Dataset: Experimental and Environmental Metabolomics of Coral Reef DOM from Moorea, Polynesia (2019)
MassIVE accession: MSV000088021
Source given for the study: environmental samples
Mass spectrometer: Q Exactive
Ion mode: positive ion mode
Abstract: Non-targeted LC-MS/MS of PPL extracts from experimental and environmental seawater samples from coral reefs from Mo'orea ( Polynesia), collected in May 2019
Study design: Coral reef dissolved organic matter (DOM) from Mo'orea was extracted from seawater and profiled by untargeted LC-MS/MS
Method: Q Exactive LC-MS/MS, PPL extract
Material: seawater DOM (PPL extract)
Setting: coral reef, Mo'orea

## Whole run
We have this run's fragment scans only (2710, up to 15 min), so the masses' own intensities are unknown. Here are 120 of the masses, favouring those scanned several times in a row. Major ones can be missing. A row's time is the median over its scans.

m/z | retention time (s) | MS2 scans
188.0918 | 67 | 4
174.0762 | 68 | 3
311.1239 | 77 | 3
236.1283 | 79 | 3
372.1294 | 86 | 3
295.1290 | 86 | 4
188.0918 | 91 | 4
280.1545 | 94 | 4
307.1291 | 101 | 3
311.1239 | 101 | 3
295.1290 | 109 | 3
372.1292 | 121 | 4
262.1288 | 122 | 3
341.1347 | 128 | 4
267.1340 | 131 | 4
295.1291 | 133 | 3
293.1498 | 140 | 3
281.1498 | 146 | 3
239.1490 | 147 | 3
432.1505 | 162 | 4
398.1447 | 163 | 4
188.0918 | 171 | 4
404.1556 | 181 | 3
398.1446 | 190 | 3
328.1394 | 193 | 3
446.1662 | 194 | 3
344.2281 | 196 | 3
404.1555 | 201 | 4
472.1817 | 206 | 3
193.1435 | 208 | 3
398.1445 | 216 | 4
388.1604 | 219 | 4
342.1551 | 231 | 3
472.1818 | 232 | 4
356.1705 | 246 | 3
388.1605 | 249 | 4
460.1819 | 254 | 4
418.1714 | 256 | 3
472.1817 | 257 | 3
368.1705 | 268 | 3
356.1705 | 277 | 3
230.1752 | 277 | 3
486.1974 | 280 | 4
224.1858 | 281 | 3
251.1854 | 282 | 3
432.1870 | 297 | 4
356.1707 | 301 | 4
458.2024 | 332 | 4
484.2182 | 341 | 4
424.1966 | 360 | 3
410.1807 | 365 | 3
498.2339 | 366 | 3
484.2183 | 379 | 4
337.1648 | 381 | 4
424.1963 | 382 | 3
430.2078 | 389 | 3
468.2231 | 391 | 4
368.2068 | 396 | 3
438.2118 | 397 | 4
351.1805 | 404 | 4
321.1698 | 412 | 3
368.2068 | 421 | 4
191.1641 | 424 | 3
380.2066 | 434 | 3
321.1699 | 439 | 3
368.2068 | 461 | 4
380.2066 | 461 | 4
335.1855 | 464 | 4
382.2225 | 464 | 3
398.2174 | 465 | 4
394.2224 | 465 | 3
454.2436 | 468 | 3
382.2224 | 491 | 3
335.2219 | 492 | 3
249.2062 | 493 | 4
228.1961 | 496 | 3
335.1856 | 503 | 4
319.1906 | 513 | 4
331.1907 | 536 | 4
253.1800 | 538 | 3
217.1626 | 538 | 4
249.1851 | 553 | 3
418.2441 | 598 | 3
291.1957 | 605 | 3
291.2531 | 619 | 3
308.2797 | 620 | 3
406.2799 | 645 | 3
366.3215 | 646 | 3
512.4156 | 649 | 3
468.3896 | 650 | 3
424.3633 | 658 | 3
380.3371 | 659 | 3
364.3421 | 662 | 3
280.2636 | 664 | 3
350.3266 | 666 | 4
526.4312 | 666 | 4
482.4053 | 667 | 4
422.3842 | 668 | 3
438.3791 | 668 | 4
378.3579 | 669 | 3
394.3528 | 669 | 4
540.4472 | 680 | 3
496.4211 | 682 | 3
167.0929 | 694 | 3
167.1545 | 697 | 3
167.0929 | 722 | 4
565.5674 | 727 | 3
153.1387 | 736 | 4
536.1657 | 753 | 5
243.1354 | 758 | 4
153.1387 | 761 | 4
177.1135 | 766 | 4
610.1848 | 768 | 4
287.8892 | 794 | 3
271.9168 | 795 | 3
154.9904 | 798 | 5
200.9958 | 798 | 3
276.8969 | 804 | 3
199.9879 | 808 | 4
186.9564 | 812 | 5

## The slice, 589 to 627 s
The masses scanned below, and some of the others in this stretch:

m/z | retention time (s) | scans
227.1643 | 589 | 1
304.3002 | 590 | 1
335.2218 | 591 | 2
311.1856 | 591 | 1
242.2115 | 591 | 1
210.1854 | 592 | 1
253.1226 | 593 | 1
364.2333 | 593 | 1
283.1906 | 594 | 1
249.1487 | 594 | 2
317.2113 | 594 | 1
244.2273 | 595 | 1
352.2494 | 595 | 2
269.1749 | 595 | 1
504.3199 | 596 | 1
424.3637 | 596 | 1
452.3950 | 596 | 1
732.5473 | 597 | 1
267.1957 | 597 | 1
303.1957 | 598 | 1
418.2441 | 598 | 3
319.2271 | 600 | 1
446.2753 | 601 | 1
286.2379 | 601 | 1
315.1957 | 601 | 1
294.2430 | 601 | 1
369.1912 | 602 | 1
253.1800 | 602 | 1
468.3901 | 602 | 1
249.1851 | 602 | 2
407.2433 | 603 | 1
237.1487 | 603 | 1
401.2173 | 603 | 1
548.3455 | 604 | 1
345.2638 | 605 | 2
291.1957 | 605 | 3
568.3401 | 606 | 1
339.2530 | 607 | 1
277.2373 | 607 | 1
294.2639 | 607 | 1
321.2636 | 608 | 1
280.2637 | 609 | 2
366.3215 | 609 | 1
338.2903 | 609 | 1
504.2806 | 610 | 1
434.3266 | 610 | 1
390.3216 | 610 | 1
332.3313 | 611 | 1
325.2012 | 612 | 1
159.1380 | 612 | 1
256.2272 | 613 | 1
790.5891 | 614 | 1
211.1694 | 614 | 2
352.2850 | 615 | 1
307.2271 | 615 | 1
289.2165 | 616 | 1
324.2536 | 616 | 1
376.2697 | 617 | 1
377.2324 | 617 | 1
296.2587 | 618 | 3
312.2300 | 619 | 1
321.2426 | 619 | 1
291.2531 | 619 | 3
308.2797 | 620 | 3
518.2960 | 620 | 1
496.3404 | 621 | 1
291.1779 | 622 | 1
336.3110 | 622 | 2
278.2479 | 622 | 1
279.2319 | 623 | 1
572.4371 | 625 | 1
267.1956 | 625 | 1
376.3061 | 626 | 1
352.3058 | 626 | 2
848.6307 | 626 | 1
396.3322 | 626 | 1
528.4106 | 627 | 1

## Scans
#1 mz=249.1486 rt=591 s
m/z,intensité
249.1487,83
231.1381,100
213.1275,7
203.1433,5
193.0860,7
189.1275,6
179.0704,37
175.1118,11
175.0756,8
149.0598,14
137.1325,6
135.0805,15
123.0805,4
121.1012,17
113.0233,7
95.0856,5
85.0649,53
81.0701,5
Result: Ion C15H21O3+, likely [M+H]+ of C15H20O3; structure open. (p = 0.89).
Fragment ions:
- 249.1487 = precursor
- 231.1381 = C15H19O2+
- 213.1275 = C15H17O+
- 203.1433 = C14H19O+
- 193.0860 = C11H13O3+
- 189.1275 = C13H17O+
- 179.0704 = C10H11O3+
- 175.1118 = C12H15O+
- 175.0756 = C11H11O2+
- 149.0598 = C9H9O2+
- 137.1325 = C10H17+
- 135.0805 = C9H11O+
- 123.0805 = C8H11O+
- 121.1012 = C9H13+
- 113.0233 = C5H5O3+
- 95.0856 = C7H11+
- 85.0649 = C5H9O+
- 81.0701 = C6H9+

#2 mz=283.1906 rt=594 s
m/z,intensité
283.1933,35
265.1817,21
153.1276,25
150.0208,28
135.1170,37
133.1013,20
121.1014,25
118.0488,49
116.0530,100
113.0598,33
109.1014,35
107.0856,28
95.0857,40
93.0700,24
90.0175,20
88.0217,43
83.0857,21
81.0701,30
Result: Ion formula C16H27O4+; adduct and structure open. (p = 1.00).
Fragment ions:
- 283.1933 = precursor
- 153.1276 = C10H17O+
- 135.1170 = C10H15+
- 133.1013 = C10H13+
- 121.1014 = C9H13+
- 113.0598 = C6H9O2+
- 109.1014 = C8H13+
- 107.0856 = C8H11+
- 95.0857 = C7H11+
- 93.0700 = C7H9+
- 83.0857 = C6H11+
- 81.0701 = C6H9+

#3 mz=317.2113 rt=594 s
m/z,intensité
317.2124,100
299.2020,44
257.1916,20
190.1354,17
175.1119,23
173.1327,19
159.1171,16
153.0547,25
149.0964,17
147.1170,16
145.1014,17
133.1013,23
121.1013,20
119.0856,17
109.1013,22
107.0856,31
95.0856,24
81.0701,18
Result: Ion formula C20H29O3+; adduct and structure open. (p = 1.00).
Fragment ions:
- 317.2124 = precursor
- 190.1354 = C13H18O+•
- 175.1119 = C12H15O+
- 173.1327 = C13H17+
- 159.1171 = C12H15+
- 153.0547 = C8H9O3+
- 149.0964 = C10H13O+
- 147.1170 = C11H15+
- 145.1014 = C11H13+
- 133.1013 = C10H13+
- 121.1013 = C9H13+
- 119.0856 = C9H11+
- 109.1013 = C8H13+
- 107.0856 = C8H11+
- 95.0856 = C7H11+
- 81.0701 = C6H9+

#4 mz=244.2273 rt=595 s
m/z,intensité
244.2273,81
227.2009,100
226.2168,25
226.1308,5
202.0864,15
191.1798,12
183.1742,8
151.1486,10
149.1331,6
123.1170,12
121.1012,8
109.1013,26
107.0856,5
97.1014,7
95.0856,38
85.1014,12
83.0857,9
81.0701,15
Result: [M+H]+ of C14H29NO2; probably N-lauroylethanolamine, CCCCCCCCCCCC(=O)NCCO or a near isomer. (p = 0.71).
Fragment ions:
- 244.2273 = precursor
- 227.2009 = C14H27O2+
- 226.2168 = C14H28NO+
- 191.1798 = C14H23+
- 183.1742 = C12H23O+
- 151.1486 = C11H19+
- 149.1331 = C11H17+
- 123.1170 = C9H15+
- 121.1012 = C9H13+
- 109.1013 = C8H13+
- 107.0856 = C8H11+
- 97.1014 = C7H13+
- 95.0856 = C7H11+
- 85.1014 = C6H13+
- 83.0857 = C6H11+
- 81.0701 = C6H9+

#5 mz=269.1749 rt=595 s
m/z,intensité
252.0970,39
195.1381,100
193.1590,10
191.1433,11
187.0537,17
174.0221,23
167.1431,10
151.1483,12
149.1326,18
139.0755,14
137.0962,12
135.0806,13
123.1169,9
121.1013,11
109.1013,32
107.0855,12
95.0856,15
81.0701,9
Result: Ion C15H25O4+, likely [M+H]+ of C15H24O4; structure open. (p = 0.88).
Fragment ions:
- 195.1381 = C12H19O2+
- 193.1590 = C13H21O+
- 191.1433 = C13H19O+
- 167.1431 = C11H19O+
- 151.1483 = C11H19+
- 149.1326 = C11H17+
- 139.0755 = C8H11O2+
- 137.0962 = C9H13O+
- 135.0806 = C9H11O+
- 123.1169 = C9H15+
- 121.1013 = C9H13+
- 109.1013 = C8H13+
- 107.0855 = C8H11+
- 95.0856 = C7H11+
- 81.0701 = C6H9+

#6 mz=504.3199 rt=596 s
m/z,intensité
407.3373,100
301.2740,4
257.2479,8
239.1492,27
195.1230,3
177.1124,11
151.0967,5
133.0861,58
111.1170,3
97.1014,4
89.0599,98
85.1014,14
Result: [M+NH4]+ of C22H46O9S; probably C12-alkyl-5-ethoxy-sulfate, CCCCCCCCCCCCOCCOCCOCCOCCOCCOS(=O)(=O)O or a near isomer. (p = 0.74).
Fragment ions:
- 407.3373 = C22H47O6+
- 257.2479 = C16H33O2+
- 239.1492 = C10H23O6+
- 177.1124 = C8H17O4+
- 151.0967 = C6H15O4+
- 133.0861 = C6H13O3+
- 97.1014 = C7H13+
- 89.0599 = C4H9O2+
- 85.1014 = C6H13+

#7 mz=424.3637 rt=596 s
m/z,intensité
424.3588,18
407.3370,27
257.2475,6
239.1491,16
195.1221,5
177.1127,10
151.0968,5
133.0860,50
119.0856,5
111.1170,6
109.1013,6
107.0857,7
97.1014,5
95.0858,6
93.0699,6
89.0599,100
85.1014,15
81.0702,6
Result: [M+NH4]+ of C22H46O6; probably Laureth-5, CCCCCCCCCCCCOCCOCCOCCOCCOCCO or a near isomer. (p = 0.78).
Fragment ions:
- 424.3588 = precursor
- 407.3370 = C22H47O6+
- 239.1491 = C10H23O6+
- 195.1221 = C8H19O5+
- 151.0968 = C6H15O4+
- 119.0856 = C9H11+
- 111.1170 = C8H15+
- 109.1013 = C8H13+
- 107.0857 = C8H11+
- 97.1014 = C7H13+
- 95.0858 = C7H11+
- 93.0699 = C7H9+
- 85.1014 = C6H13+
- 81.0702 = C6H9+

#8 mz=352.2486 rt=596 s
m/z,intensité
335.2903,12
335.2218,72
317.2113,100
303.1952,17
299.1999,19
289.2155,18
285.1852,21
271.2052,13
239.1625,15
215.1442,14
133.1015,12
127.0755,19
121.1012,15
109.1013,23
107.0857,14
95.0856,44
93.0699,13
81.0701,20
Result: Ion C20H34NO4+, likely [M+NH4]+ of C20H30O4; structure open. (p = 0.95).
Fragment ions:
- 335.2218 = C20H31O4+
- 317.2113 = C20H29O3+
- 303.1952 = C19H27O3+
- 299.1999 = C20H27O2+
- 289.2155 = C19H29O2+
- 285.1852 = C19H25O2+
- 271.2052 = C19H27O+
- 133.1015 = C10H13+
- 127.0755 = C7H11O2+
- 121.1012 = C9H13+
- 109.1013 = C8H13+
- 107.0857 = C8H11+
- 95.0856 = C7H11+
- 93.0699 = C7H9+
- 81.0701 = C6H9+

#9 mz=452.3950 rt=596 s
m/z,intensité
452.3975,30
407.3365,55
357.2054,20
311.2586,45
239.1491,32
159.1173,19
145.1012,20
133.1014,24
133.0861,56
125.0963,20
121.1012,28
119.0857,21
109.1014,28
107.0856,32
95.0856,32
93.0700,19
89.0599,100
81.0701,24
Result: Tentatively CCCCCCCCCCCCCCOCCOCCOCCOCCOCCO or a related isomer (C24H50O6, [M+NH4]+). A better scan would help confirm this. (p = 0.50).
Fragment ions:
- 452.3975 = precursor
- 407.3365 = C22H47O6+
- 239.1491 = C10H23O6+
- 159.1173 = C12H15+
- 145.1012 = C11H13+
- 133.1014 = C10H13+
- 125.0963 = C8H13O+
- 121.1012 = C9H13+
- 119.0857 = C9H11+
- 109.1014 = C8H13+
- 107.0856 = C8H11+
- 95.0856 = C7H11+
- 93.0700 = C7H9+
- 81.0701 = C6H9+
Chance of each structure for C24H50O6 [M+NH4]+:
- CCCCCCCCCCCCCCOCCOCCOCCOCCOCCO: 0.24
- none of these: 0.76

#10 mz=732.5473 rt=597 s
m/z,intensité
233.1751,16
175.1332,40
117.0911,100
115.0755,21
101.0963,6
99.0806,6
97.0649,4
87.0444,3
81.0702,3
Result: [M+NH4]+ of C36H74O13; best candidate, uncertain: PPG (12), CC(O)COC(C)COC(C)COC(C)COC(C)COC(C)COC(C)COC(C)COC(C)COC(C)COC(C)COC(C)CO. (p = 0.68).
Fragment ions:
- 233.1751 = C12H25O4+
- 175.1332 = C9H19O3+
- 117.0911 = C6H13O2+
- 115.0755 = C6H11O2+
- 101.0963 = C6H13O+
- 99.0806 = C6H11O+
- 97.0649 = C6H9O+
Chance of each structure for C36H74O13 [M+NH4]+:
- PPG (12), CC(O)COC(C)COC(C)COC(C)COC(C)COC(C)COC(C)COC(C)COC(C)COC(C)COC(C)COC(C)CO: 0.68
- OCCCOCCCOCCCOCCCOCCCOCCCOCCCOCCCOCCCOCCCOCCCOCCCO: 0.05
- none of these: 0.27

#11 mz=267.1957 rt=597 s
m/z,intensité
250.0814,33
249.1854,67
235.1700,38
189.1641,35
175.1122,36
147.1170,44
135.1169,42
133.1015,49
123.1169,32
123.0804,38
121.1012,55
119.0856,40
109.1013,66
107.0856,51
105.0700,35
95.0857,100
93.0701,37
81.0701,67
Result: Ion C16H27O3+, likely [M+H]+ of C16H26O3; structure open. (p = 0.85).
Fragment ions:
- 249.1854 = C16H25O2+
- 235.1700 = C15H23O2+
- 189.1641 = C14H21+
- 147.1170 = C11H15+
- 135.1169 = C10H15+
- 133.1015 = C10H13+
- 123.1169 = C9H15+
- 123.0804 = C8H11O+
- 121.1012 = C9H13+
- 119.0856 = C9H11+
- 109.1013 = C8H13+
- 107.0856 = C8H11+
- 105.0700 = C8H9+
- 95.0857 = C7H11+
- 93.0701 = C7H9+
- 81.0701 = C6H9+
Chance of each structure for C16H26O3 [M+H]+:
- COC(=O)C=C(C)CCC=C(C)CCC1OC1(C)C: 0.12
- none of these: 0.88

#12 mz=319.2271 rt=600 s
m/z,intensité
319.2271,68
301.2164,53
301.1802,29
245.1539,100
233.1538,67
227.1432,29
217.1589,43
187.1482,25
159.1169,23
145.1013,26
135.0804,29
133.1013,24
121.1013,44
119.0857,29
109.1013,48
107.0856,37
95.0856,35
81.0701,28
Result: Ion formula C20H31O3+; adduct and structure open. (p = 1.00).
Fragment ions:
- 319.2271 = precursor
- 301.2164 = C20H29O2+
- 245.1539 = C16H21O2+
- 233.1538 = C15H21O2+
- 217.1589 = C15H21O+
- 187.1482 = C14H19+
- 159.1169 = C12H15+
- 145.1013 = C11H13+
- 135.0804 = C9H11O+
- 133.1013 = C10H13+
- 121.1013 = C9H13+
- 119.0857 = C9H11+
- 109.1013 = C8H13+
- 107.0856 = C8H11+
- 95.0856 = C7H11+
- 81.0701 = C6H9+

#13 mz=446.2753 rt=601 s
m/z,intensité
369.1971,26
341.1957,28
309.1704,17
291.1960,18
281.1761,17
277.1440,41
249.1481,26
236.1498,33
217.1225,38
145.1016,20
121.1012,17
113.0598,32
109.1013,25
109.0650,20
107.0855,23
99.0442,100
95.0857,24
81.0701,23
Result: Best ion formula, uncertain: C22H40NO8+. (p = 0.75).
Fragment ions:
- 341.1957 = C18H29O6+
- 236.1498 = C10H22NO5+
- 217.1225 = C14H17O2+
- 145.1016 = C11H13+
- 121.1012 = C9H13+
- 113.0598 = C6H9O2+
- 109.1013 = C8H13+
- 109.0650 = C7H9O+
- 107.0855 = C8H11+
- 99.0442 = C5H7O2+
- 95.0857 = C7H11+
- 81.0701 = C6H9+

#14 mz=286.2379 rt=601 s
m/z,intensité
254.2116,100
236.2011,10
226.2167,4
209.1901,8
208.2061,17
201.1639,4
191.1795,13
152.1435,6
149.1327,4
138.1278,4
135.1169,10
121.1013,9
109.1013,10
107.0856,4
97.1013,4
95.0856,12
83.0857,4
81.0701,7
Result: Ion formula C16H32NO3+; adduct and structure open. (p = 1.00).
Fragment ions:
- 254.2116 = C15H28NO2+
- 236.2011 = C15H26NO+
- 209.1901 = C14H25O+
- 208.2061 = C14H26N+
- 191.1795 = C14H23+
- 152.1435 = C10H18N+
- 138.1278 = C9H16N+
- 135.1169 = C10H15+
- 121.1013 = C9H13+
- 109.1013 = C8H13+
- 107.0856 = C8H11+
- 95.0856 = C7H11+
- 83.0857 = C6H11+
- 81.0701 = C6H9+

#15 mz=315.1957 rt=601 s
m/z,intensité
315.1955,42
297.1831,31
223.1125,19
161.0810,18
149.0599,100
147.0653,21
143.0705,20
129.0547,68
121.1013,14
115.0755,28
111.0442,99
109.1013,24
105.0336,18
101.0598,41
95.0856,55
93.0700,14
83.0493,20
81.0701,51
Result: Ion formula C20H27O3+; adduct and structure open. (p = 1.00).
Fragment ions:
- 315.1955 = precursor
- 149.0599 = C9H9O2+
- 143.0705 = C7H11O3+
- 129.0547 = C6H9O3+
- 121.1013 = C9H13+
- 115.0755 = C6H11O2+
- 111.0442 = C6H7O2+
- 109.1013 = C8H13+
- 105.0336 = C7H5O+
- 101.0598 = C5H9O2+
- 95.0856 = C7H11+
- 93.0700 = C7H9+
- 83.0493 = C5H7O+
- 81.0701 = C6H9+

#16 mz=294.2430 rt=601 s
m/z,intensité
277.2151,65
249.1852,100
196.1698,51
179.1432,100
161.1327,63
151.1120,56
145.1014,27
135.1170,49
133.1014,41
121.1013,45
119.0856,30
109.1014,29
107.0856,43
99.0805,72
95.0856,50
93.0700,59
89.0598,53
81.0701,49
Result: Ion formula C18H32NO2+; adduct and structure open. (p = 1.00).
Fragment ions:
- 249.1852 = C16H25O2+
- 196.1698 = C12H22NO+
- 179.1432 = C12H19O+
- 161.1327 = C12H17+
- 151.1120 = C10H15O+
- 145.1014 = C11H13+
- 135.1170 = C10H15+
- 133.1014 = C10H13+
- 121.1013 = C9H13+
- 119.0856 = C9H11+
- 109.1014 = C8H13+
- 107.0856 = C8H11+
- 99.0805 = C6H11O+
- 95.0856 = C7H11+
- 93.0700 = C7H9+
- 81.0701 = C6H9+

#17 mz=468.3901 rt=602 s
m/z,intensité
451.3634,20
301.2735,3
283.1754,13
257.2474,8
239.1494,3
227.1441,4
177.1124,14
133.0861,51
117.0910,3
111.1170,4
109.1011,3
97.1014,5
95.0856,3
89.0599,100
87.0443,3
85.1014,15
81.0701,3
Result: Ion C24H54NO7+, likely [M+NH4]+ of C24H50O7; structure open. (p = 0.80). Class: Organooxygen compounds.
Fragment ions:
- 451.3634 = C24H51O7+
- 283.1754 = C12H27O7+
- 257.2474 = C16H33O2+
- 97.1014 = C7H13+
- 85.1014 = C6H13+
Chance of each structure for C24H50O7 [M+NH4]+:
- Hexaethylene glycol monododecyl ether, CCCCCCCCCCCCOCCOCCOCCOCCOCCOCCO: 0.38
- CCCCCCCCCCC(C)OCCOCCOCCOCCOCCOCCO (in silico): 0.05
- none of these: 0.57

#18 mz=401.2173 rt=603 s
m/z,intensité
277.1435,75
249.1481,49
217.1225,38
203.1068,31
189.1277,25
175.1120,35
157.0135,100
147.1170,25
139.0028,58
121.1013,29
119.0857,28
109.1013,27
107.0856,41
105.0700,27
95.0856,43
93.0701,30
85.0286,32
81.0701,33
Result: Ion C20H33O8+, likely [M+H]+ of C20H32O8; structure open. (p = 0.80).
Fragment ions:
- 249.1481 = C15H21O3+
- 217.1225 = C14H17O2+
- 203.1068 = C13H15O2+
- 189.1277 = C13H17O+
- 175.1120 = C12H15O+
- 157.0135 = C6H5O5+
- 147.1170 = C11H15+
- 121.1013 = C9H13+
- 119.0857 = C9H11+
- 109.1013 = C8H13+
- 107.0856 = C8H11+
- 105.0700 = C8H9+
- 95.0856 = C7H11+
- 93.0701 = C7H9+
- 85.0286 = C4H5O2+
- 81.0701 = C6H9+

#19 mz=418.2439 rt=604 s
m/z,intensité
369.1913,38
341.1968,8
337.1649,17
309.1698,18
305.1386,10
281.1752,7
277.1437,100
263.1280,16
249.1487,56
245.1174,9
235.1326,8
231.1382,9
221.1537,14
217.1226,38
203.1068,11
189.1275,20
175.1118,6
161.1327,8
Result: Ion C20H36NO8+, likely [M+NH4]+ of C20H32O8; structure open. Some main peaks are unassigned, so the spectrum may be mixed.

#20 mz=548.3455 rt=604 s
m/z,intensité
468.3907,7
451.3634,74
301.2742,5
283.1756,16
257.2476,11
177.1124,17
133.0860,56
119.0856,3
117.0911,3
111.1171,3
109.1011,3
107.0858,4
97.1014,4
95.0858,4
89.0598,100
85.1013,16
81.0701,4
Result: Tentatively CCCCCCCCCCCCOCCOCCOCCOCCOCCOCCOS(=O)(=O)O or a related isomer (C24H50O10S, [M+NH4]+). (p = 0.69).
Fragment ions:
- 451.3634 = C24H51O7+
- 301.2742 = C18H37O3+
- 283.1756 = C12H27O7+
- 257.2476 = C16H33O2+
- 177.1124 = C8H17O4+
- 133.0860 = C6H13O3+
- 97.1014 = C7H13+
- 89.0598 = C4H9O2+
- 85.1013 = C6H13+

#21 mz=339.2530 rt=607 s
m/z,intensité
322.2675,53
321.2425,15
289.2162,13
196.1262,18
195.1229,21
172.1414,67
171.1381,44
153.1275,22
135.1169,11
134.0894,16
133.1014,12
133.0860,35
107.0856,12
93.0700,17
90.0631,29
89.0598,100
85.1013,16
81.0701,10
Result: Ion C20H35O4+, likely [M+H]+ of C20H34O4; structure open. A better scan would help confirm this. (p = 0.82).
Fragment ions:
- 321.2425 = C20H33O3+
- 289.2162 = C19H29O2+
- 171.1381 = C10H19O2+
- 153.1275 = C10H17O+
- 135.1169 = C10H15+
- 133.1014 = C10H13+
- 107.0856 = C8H11+
- 93.0700 = C7H9+
- 85.1013 = C6H13+
- 81.0701 = C6H9+

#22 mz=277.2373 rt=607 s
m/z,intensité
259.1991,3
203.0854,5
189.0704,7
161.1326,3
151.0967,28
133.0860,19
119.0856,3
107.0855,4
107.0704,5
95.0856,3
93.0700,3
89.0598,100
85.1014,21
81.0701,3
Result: Likely 2-[2-(2-nonoxyethoxy)ethoxy]ethanol, CCCCCCCCCOCCOCCOCCO (C15H32O4, [M+H]+). (p = 0.71).
Fragment ions:
- 151.0967 = C6H15O4+ from *OCCOCCOCCO
- 107.0704 = C4H11O3+ from *OCCOCCO
- 85.1014 = C6H13+ from *CCCCCC
Chance of each structure for C15H32O4 [M+H]+:
- 2-[2-(2-nonoxyethoxy)ethoxy]ethanol, CCCCCCCCCOCCOCCOCCO: 0.71
- 2-[2-[2-(2-methyloctoxy)ethoxy]ethoxy]ethanol, CCCCCCC(C)COCCOCCOCCO: 0.03
- none of these: 0.26

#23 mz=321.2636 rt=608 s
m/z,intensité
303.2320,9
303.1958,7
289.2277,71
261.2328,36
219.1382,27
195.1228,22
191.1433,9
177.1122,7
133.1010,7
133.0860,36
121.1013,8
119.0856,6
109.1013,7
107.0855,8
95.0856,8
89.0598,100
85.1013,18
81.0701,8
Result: Small ions: 133.0860 C6H13O3+, 121.1013 C9H13+, 119.0856 C9H11+, 109.1013 C8H13+, 107.0855 C8H11+, 95.0856 C7H11+, 89.0598 C4H9O2+, 85.1013 C6H13+, 81.0701 C6H9+.

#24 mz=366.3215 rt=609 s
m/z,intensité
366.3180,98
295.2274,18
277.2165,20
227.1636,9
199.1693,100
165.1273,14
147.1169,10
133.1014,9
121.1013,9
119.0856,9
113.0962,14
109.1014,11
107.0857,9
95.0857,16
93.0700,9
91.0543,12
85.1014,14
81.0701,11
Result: Small ions: 165.1273 C11H17O+, 147.1169 C11H15+, 133.1014 C10H13+, 121.1013 C9H13+, 119.0856 C9H11+, 113.0962 C7H13O+, 109.1014 C8H13+, 107.0857 C8H11+, 95.0857 C7H11+, 93.0700 C7H9+, 91.0543 C7H7+, 85.1014 C6H13+, 81.0701 C6H9+.

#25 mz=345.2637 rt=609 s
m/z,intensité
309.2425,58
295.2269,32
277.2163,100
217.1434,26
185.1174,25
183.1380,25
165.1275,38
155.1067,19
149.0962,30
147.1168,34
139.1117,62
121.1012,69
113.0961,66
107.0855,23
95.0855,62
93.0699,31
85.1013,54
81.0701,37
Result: Tentatively the lipid FA 18:1;O3 methyl ester (C19H36O5, [M+H]+). (p = 0.54).
Fragment ions:
- 309.2425 = C19H33O3+
- 295.2269 = C18H31O3+
- 277.2163 = C18H29O2+
- 217.1434 = C11H21O4+
- 185.1174 = C10H17O3+
- 183.1380 = C11H19O2+
- 165.1275 = C11H17O+
- 155.1067 = C9H15O2+
- 149.0962 = C10H13O+
- 147.1168 = C11H15+
- 139.1117 = C9H15O+
- 121.1012 = C9H13+
- 113.0961 = C7H13O+
- 107.0855 = C8H11+
- 95.0855 = C7H11+
- 93.0699 = C7H9+
- 85.1013 = C6H13+
- 81.0701 = C6H9+

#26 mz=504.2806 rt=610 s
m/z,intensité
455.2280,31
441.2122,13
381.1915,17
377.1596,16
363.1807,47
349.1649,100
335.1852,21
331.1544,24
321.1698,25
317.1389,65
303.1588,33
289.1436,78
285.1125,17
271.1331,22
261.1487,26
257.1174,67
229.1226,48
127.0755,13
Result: Ion formula C24H42NO10+; adduct and structure open. A better scan would help confirm this. Some main peaks are unassigned, so the spectrum may be mixed.

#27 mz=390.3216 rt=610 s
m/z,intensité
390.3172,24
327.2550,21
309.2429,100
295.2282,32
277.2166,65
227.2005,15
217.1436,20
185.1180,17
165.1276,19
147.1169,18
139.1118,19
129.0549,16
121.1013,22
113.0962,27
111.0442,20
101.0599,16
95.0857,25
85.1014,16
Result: Best ion formula, uncertain: C21H44NO5+. (p = 0.64).
Fragment ions:
- 390.3172 = precursor
- 309.2429 = C19H33O3+
- 277.2166 = C18H29O2+
- 227.2005 = C14H27O2+
- 217.1436 = C11H21O4+
- 185.1180 = C10H17O3+
- 165.1276 = C11H17O+
- 147.1169 = C11H15+
- 139.1118 = C9H15O+
- 129.0549 = C6H9O3+
- 121.1013 = C9H13+
- 113.0962 = C7H13O+
- 111.0442 = C6H7O2+
- 101.0599 = C5H9O2+
- 95.0857 = C7H11+
- 85.1014 = C6H13+

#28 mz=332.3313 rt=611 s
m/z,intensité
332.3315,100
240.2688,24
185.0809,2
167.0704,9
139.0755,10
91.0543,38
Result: Tentatively Benzyl-dimethyl-tetradecylammonium, CCCCCCCCCCCCCC[N+](C)(C)Cc1ccccc1 or a related isomer (C23H42N, [M]+). (p = 0.63).
Fragment ions:
- 332.3315 = precursor
- 240.2688 = C16H34N+
- 91.0543 = C7H7+

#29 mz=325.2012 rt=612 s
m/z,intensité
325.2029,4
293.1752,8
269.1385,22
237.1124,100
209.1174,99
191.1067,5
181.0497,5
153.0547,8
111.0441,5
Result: Ion C18H29O5+, likely [M+H]+ of C18H28O5; structure open. (p = 0.84).
Fragment ions:
- 325.2029 = precursor
- 293.1752 = C17H25O4+
- 269.1385 = C14H21O5+
- 237.1124 = C13H17O4+
- 209.1174 = C12H17O3+
- 191.1067 = C12H15O2+
- 181.0497 = C9H9O4+
- 153.0547 = C8H9O3+
- 111.0441 = C6H7O2+

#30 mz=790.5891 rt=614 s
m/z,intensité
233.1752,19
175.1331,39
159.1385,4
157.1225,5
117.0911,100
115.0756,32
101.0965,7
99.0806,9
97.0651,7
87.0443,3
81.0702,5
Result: Likely CC(O)COC(C)COC(C)COC(C)COC(C)COC(C)COC(C)COC(C)COC(C)COC(C)COC(C)COC(C)COC(C)CO (C39H80O14, [M+NH4]+). (p = 0.75). Class: Organooxygen compounds.
Fragment ions:
- 233.1752 = C12H25O4+
- 175.1331 = C9H19O3+
- 157.1225 = C9H17O2+
- 117.0911 = C6H13O2+
- 115.0756 = C6H11O2+
- 101.0965 = C6H13O+
- 99.0806 = C6H11O+
- 97.0651 = C6H9O+
- 81.0702 = C6H9+
Chance of each structure for C39H80O14 [M+NH4]+:
- CC(O)COC(C)COC(C)COC(C)COC(C)COC(C)COC(C)COC(C)COC(C)COC(C)COC(C)COC(C)COC(C)CO: 0.75
- none of these: 0.25

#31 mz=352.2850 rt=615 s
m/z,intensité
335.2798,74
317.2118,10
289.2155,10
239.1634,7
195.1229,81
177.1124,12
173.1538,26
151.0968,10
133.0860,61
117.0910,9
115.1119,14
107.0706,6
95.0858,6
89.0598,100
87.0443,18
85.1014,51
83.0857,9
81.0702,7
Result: Best ion formula, uncertain: C21H38NO3+. (p = 0.88).
Fragment ions:
- 289.2155 = C19H29O2+
- 173.1538 = C10H21O2+
- 117.0910 = C6H13O2+
- 115.1119 = C7H15O+
- 107.0706 = C4H11O3+
- 95.0858 = C7H11+
- 87.0443 = C4H7O2+
- 85.1014 = C6H13+
- 83.0857 = C6H11+
- 81.0702 = C6H9+

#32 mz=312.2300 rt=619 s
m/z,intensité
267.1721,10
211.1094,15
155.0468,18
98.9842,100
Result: Ion C14H35NO4P+, likely [M+NH4]+ of C14H31O4P; structure open. (p = 0.72). Class: Organic phosphoric acids and derivatives.
Fragment ions:
- 267.1721 = C12H28O4P+
- 211.1094 = C8H20O4P+
- 155.0468 = C4H12O4P+
- 98.9842 = H4O4P+
Chance of each structure for C14H31O4P [M+NH4]+:
- dibutyl hexyl phosphate, CCCCCCOP(=O)(OCCCC)OCCCC: 0.11
- butyl ethyl octyl phosphate, CCCCCCCCOP(=O)(OCC)OCCCC: 0.04
- none of these: 0.85

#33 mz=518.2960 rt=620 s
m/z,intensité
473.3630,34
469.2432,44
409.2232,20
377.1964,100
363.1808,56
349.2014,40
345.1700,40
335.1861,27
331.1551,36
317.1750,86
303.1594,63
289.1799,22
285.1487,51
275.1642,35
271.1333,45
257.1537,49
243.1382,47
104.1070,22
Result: Best ion formula, uncertain: C25H44NO10+. Some main peaks are unassigned, so the spectrum may be mixed.

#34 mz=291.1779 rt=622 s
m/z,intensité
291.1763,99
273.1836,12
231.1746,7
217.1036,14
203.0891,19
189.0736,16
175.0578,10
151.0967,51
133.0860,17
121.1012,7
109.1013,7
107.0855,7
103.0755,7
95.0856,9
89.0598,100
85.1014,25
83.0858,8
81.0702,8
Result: Best ion formula, uncertain: C18H27OS+. A better scan would help confirm this.

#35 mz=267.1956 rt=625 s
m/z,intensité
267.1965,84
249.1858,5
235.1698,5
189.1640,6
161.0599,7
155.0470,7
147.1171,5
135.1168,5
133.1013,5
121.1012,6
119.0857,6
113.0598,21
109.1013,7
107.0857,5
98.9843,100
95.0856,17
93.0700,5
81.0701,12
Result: Ion formula C16H27O3+; adduct and structure open.

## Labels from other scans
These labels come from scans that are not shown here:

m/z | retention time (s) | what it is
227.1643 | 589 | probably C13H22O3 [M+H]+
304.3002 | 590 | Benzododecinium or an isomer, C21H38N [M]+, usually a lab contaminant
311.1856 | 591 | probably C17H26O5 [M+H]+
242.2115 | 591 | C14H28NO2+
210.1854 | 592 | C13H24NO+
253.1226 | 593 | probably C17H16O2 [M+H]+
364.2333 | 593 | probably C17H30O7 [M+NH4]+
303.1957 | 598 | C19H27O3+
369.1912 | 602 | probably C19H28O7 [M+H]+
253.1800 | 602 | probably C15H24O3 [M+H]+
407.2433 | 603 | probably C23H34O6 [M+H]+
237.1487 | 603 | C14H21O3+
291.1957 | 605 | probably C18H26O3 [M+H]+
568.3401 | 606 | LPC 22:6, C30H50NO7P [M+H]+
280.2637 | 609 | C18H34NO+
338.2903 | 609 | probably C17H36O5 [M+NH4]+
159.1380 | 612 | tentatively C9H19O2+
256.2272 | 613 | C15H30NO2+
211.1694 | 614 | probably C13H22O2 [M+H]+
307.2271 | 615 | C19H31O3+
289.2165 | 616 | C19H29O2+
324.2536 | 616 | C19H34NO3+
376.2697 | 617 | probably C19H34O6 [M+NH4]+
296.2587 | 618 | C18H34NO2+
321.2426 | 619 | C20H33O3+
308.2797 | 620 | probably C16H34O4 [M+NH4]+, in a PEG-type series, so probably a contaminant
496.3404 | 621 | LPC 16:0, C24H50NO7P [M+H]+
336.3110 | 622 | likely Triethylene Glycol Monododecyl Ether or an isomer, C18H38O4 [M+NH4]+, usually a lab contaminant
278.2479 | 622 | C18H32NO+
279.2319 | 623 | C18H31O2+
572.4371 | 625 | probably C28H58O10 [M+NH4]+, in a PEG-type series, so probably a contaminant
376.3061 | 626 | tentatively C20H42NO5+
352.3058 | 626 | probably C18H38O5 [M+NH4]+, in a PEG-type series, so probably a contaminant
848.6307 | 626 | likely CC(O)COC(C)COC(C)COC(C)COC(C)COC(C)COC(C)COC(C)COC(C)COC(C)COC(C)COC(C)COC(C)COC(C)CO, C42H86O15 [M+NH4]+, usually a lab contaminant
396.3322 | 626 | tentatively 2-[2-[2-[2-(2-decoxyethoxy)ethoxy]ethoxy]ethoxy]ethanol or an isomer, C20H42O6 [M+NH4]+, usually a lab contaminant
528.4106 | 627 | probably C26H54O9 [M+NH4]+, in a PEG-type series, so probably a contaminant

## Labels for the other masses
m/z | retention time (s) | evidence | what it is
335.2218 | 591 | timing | probably [M+H]+ of the molecule that gives 352.2494 (C20H30O4)
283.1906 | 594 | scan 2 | C16H27O4+
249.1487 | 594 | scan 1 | probably C15H20O3 [M+H]+
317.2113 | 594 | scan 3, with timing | probably [M+H-H2O]+ of the molecule that gives 352.2494 (C20H30O4)
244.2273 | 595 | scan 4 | likely N-lauroylethanolamine or an isomer, C14H29NO2 [M+H]+
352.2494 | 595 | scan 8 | probably C20H30O4 [M+NH4]+
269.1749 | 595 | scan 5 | probably C15H24O4 [M+H]+
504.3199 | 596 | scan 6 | likely C12-alkyl-5-ethoxy-sulfate or an isomer, C22H46O9S [M+NH4]+, usually a lab contaminant
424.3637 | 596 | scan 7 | likely Laureth-5 or an isomer, C22H46O6 [M+NH4]+, usually a lab contaminant
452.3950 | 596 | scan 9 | tentatively CCCCCCCCCCCCCCOCCOCCOCCOCCOCCO or an isomer, C24H50O6 [M+NH4]+, usually a lab contaminant
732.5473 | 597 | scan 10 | tentatively PPG (12), C36H74O13 [M+NH4]+, usually a lab contaminant
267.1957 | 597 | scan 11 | probably C16H26O3 [M+H]+
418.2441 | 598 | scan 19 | probably C20H32O8 [M+NH4]+ (the spectrum may be mixed)
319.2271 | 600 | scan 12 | C20H31O3+
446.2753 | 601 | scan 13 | tentatively C22H40NO8+
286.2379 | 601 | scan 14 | C16H32NO3+
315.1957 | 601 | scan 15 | C20H27O3+
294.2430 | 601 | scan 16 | C18H32NO2+
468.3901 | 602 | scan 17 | probably C24H50O7 [M+NH4]+, in a PEG-type series, so probably a contaminant
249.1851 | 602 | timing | probably [M+H-H2O]+ of the molecule that gives 267.1957 (C16H26O3)
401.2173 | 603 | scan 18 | probably C20H32O8 [M+H]+
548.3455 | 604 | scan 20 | tentatively CCCCCCCCCCCCOCCOCCOCCOCCOCCOCCOS(=O)(=O)O or an isomer, C24H50O10S [M+NH4]+, usually a lab contaminant
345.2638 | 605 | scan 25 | tentatively FA 18:1;O3 methyl ester, C19H36O5 [M+H]+
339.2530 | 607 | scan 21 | probably C20H34O4 [M+H]+
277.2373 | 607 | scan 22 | likely 2-[2-(2-nonoxyethoxy)ethoxy]ethanol, C15H32O4 [M+H]+, usually a lab contaminant
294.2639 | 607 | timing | probably [M+NH4]+ of the molecule that gives 277.2373 (likely 2-[2-(2-nonoxyethoxy)ethoxy]ethanol), usually a lab contaminant
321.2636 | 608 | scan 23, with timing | probably [M+H]+ of the molecule that gives 338.2903 (C17H36O5)
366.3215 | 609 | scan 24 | not assigned
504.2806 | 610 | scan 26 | probably C24H42NO10+ (the spectrum may be mixed)
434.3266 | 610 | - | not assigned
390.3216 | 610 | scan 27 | tentatively C21H44NO5+
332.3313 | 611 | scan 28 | tentatively Benzyl-dimethyl-tetradecylammonium or an isomer, C23H42N [M]+, usually a lab contaminant
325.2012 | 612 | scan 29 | probably C18H28O5 [M+H]+
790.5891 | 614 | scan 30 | likely CC(O)COC(C)COC(C)COC(C)COC(C)COC(C)COC(C)COC(C)COC(C)COC(C)COC(C)COC(C)COC(C)CO, C39H80O14 [M+NH4]+, usually a lab contaminant
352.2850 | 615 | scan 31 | tentatively C21H38NO3+
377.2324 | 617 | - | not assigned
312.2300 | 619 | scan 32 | probably C14H31O4P [M+NH4]+
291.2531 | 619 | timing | probably [M+H]+ of the molecule that gives 308.2797 (C16H34O4), in a PEG-type series, so probably a contaminant
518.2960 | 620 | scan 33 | tentatively C25H44NO10+ (the spectrum may be mixed)
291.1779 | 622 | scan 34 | tentatively C18H27OS+
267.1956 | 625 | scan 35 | probably C16H27O3+

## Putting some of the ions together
- At 595 s, 3 masses probably come from one molecule, C20H30O4: 352.2494 [M+NH4]+, 335.2218 [M+H]+ and 317.2113 [M+H-H2O]+.
- At 597 s, 2 masses probably come from one molecule, C16H26O3: 267.1957 [M+H]+ and 249.1851 [M+H-H2O]+.
- At 607 s, 2 masses probably come from one molecule, likely 2-[2-(2-nonoxyethoxy)ethoxy]ethanol (C15H32O4), usually a lab contaminant: 277.2373 [M+H]+ and 294.2639 [M+NH4]+.
- At 609 s, 2 masses probably come from one molecule, C17H36O5: 338.2903 [M+NH4]+ and 321.2636 [M+H]+.
- At 620 s, 2 masses probably come from one molecule, C16H34O4, in a PEG-type series, so probably a contaminant: 308.2797 [M+NH4]+ and 291.2531 [M+H]+.